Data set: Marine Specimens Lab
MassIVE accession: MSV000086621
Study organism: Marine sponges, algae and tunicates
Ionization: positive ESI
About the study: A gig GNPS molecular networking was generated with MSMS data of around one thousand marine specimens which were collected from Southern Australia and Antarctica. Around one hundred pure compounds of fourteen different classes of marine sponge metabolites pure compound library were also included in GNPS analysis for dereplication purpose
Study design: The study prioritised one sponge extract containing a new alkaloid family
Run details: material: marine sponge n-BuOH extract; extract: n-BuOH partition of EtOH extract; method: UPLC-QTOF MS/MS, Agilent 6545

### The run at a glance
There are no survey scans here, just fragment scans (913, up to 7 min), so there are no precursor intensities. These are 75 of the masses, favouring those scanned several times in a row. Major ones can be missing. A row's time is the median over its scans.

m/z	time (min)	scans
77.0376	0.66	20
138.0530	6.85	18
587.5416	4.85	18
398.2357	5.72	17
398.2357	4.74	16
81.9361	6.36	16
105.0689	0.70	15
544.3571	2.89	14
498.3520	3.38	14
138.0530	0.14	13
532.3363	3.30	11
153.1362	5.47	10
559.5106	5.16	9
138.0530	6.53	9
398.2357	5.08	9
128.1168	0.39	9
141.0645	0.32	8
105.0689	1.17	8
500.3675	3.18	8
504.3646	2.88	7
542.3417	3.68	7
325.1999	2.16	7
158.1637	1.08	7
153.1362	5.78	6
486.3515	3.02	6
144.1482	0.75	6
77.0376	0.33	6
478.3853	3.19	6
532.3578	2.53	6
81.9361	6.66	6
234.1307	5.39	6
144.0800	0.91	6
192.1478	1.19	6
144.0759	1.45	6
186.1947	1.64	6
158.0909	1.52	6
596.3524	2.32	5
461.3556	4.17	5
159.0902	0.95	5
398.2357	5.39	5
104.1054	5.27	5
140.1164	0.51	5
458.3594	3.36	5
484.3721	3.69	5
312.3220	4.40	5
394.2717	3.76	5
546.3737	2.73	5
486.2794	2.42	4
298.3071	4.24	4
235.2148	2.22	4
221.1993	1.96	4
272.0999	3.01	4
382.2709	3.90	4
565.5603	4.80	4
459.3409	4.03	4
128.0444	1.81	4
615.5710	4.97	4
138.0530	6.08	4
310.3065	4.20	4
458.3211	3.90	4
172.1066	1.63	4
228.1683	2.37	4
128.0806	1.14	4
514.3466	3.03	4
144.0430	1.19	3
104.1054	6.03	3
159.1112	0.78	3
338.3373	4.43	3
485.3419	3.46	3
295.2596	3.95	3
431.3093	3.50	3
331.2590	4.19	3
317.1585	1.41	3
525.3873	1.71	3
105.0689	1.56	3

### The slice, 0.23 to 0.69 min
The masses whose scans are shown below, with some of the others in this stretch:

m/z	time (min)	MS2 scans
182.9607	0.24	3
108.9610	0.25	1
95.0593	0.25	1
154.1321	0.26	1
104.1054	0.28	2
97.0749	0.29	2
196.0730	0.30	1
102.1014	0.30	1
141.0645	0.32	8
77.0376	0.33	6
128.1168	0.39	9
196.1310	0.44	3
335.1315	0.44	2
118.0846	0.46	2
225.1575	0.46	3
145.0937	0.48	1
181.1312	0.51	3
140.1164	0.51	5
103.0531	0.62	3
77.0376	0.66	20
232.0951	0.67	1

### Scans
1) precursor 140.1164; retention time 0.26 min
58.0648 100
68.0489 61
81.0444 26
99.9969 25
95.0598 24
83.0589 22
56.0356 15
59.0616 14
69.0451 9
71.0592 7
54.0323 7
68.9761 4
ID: C7H14N3+; most likely C7H13N3 as [M+H]+. No structure assigned. This scan alone may not settle the call.
Annotated peaks: m/z 54.0323 C3H4N+ (loss of C4H10N2); m/z 58.0648 C3H8N+ (loss of C4H6N2); m/z 59.0616 C2H7N2+ (loss of C5H7N); m/z 68.0489 C4H6N+ (loss of C3H8N2); m/z 69.0451 C3H5N2+ (loss of C4H9N); m/z 71.0592 C3H7N2+ (loss of C4H7N); m/z 81.0444 C4H5N2+ (loss of C3H9N); m/z 83.0589 C4H7N2+ (loss of C3H7N); m/z 95.0598 C5H7N2+ (loss of C2H7N)

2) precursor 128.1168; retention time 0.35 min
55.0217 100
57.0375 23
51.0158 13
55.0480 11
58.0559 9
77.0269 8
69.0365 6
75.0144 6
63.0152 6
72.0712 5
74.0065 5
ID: Best ion formula, uncertain: C6H14N3+. This scan alone may not settle the call. Much of the strong signal is not assigned to this ion.

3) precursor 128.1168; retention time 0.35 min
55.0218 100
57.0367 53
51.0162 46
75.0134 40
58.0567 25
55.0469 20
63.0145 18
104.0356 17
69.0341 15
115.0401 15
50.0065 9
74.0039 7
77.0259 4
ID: Best ion formula, uncertain: C6H14N3+. This scan alone may not settle the call. Much of the strong signal is not assigned to this ion.

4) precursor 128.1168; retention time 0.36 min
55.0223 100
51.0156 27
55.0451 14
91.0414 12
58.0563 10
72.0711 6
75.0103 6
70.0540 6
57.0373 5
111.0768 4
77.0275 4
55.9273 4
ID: Best ion formula, uncertain: C6H14N3+. This scan alone may not settle the call. Much of the strong signal is not assigned to this ion.

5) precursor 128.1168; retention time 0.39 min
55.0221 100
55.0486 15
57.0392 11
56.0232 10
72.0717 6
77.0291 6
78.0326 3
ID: Best ion formula, uncertain: C6H14N3+. This scan alone may not settle the call. Much of the strong signal is not assigned to this ion.

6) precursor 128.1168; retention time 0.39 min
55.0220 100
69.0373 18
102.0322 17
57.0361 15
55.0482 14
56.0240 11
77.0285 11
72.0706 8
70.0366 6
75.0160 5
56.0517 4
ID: Best ion formula, uncertain: C6H14N3+. This scan alone may not settle the call. Much of the strong signal is not assigned to this ion.

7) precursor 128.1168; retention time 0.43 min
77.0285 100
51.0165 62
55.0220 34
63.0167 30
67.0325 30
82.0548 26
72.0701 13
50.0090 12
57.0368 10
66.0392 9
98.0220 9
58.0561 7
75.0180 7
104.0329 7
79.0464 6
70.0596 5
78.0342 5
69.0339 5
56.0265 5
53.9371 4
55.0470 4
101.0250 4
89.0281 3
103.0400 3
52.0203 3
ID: Ion formula C6H14N3+; adduct and structure open. This scan alone may not settle the call. Much of the strong signal is not assigned to this ion.

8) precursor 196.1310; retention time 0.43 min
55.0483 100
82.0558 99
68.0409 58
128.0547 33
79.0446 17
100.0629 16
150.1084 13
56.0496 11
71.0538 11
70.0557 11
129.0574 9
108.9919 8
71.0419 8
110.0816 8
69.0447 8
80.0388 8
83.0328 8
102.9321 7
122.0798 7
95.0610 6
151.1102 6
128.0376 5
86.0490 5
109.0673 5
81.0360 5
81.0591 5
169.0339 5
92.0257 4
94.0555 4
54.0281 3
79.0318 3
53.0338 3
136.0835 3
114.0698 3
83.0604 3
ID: Best ion formula, uncertain: C11H18NO2+. This scan alone may not settle the call. Much of the strong signal is not assigned to this ion.

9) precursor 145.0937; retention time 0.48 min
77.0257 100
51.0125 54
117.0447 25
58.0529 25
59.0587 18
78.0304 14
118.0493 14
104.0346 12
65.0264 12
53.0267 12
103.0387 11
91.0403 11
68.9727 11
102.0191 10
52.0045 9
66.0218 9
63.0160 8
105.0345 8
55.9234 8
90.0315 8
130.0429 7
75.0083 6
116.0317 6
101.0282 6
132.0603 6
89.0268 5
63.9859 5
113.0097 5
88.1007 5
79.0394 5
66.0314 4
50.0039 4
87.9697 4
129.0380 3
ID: Unassigned.

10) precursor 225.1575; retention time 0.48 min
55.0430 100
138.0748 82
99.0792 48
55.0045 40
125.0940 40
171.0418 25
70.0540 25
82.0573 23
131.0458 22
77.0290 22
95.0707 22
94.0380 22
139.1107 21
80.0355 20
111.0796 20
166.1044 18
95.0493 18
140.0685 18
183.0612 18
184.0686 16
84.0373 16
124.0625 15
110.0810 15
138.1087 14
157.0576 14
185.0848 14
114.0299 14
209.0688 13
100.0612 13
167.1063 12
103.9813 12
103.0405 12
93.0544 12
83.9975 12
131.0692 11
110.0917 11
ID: Best ion formula, uncertain: C12H21N2O2+. This scan alone may not settle the call. Much of the strong signal is not assigned to this ion.

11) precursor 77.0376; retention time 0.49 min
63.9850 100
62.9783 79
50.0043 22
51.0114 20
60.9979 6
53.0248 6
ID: Best ion formula, uncertain: C6H5+. This scan alone may not settle the call. Much of the strong signal is not assigned to this ion.

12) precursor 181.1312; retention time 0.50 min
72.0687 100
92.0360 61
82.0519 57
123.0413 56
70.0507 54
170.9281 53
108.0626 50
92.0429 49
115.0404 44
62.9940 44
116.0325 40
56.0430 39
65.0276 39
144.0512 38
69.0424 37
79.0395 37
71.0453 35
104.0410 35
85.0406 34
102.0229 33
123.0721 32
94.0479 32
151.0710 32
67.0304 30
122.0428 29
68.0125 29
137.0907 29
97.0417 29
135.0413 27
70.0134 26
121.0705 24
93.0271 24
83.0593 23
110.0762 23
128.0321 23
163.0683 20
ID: Fragments with one fitting formula: 68.0125 C3H2NO+.

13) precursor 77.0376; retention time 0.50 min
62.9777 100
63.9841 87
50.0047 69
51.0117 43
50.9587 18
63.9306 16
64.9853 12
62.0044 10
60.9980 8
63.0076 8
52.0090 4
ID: Best ion formula, uncertain: C6H5+. This scan alone may not settle the call. Much of the strong signal is not assigned to this ion.

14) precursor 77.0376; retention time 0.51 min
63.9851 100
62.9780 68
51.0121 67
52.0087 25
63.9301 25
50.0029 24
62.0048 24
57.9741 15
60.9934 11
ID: Best ion formula, uncertain: C6H5+. This scan alone may not settle the call. Much of the strong signal is not assigned to this ion.

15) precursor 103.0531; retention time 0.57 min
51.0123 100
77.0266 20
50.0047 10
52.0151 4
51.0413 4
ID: Ion formula C8H7+; adduct and structure open. This scan alone may not settle the call. Much of the strong signal is not assigned to this ion.

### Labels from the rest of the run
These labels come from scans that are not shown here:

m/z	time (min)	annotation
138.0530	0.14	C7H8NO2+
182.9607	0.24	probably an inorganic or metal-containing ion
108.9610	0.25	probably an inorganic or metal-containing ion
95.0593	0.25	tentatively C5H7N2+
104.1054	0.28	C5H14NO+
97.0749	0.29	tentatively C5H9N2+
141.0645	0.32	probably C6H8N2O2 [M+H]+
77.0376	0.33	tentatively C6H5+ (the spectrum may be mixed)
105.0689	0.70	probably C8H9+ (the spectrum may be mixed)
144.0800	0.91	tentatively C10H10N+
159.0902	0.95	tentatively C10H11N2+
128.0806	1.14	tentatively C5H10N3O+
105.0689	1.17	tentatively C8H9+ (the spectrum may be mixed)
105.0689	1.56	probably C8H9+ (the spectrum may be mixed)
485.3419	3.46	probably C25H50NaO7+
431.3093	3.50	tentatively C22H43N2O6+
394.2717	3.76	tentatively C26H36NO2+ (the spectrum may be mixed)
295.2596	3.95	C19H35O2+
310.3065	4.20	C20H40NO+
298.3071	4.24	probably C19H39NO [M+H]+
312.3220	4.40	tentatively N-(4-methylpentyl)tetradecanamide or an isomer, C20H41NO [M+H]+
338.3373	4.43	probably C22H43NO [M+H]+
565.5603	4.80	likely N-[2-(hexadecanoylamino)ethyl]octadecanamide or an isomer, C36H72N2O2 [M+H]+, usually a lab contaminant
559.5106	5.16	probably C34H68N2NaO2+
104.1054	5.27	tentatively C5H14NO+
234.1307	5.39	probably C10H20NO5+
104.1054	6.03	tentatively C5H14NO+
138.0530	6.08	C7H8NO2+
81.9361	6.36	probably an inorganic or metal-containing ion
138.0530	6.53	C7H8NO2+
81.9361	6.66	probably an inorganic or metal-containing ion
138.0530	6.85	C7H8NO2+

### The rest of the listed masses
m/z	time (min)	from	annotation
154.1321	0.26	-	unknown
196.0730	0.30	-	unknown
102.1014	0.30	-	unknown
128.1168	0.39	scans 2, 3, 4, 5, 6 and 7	tentatively C6H14N3+ (the spectrum may be mixed)
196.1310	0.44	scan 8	tentatively C11H18NO2+ (the spectrum may be mixed)
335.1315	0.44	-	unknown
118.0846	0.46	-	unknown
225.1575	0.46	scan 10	tentatively C12H21N2O2+ (the spectrum may be mixed)
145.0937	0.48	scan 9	unknown
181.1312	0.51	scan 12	unknown
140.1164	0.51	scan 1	probably C7H13N3 [M+H]+
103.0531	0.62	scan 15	probably C8H7+ (the spectrum may be mixed)
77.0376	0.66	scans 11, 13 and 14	tentatively C6H5+ (the spectrum may be mixed)
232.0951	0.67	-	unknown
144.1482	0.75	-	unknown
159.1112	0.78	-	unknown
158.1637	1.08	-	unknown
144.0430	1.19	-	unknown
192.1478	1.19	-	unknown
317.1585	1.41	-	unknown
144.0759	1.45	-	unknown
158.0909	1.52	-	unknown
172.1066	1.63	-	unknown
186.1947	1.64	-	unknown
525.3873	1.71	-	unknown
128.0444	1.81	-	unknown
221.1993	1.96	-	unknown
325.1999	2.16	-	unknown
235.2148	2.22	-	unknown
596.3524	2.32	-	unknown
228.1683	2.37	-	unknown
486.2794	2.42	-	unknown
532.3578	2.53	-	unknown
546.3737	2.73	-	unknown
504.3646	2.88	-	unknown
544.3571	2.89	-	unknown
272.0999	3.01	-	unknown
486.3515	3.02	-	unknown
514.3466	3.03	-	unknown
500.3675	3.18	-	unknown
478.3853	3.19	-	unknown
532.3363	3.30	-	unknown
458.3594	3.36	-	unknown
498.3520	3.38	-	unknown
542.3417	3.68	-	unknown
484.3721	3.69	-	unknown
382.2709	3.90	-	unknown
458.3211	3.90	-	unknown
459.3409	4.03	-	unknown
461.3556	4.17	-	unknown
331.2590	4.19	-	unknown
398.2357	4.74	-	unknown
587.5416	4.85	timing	probably [M+Na]+ of the molecule that gives 565.5603 (likely N-[2-(hexadecanoylamino)ethyl]octadecanamide or an isomer), usually a lab contaminant
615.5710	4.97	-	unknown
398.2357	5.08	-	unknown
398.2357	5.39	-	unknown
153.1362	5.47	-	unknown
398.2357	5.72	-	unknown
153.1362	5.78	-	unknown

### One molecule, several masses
- At 4.80 min, 2 masses probably come from one molecule, likely N-[2-(hexadecanoylamino)ethyl]octadecanamide or an isomer (C36H72N2O2), usually a lab contaminant: 565.5603 [M+H]+ and 587.5416 [M+Na]+.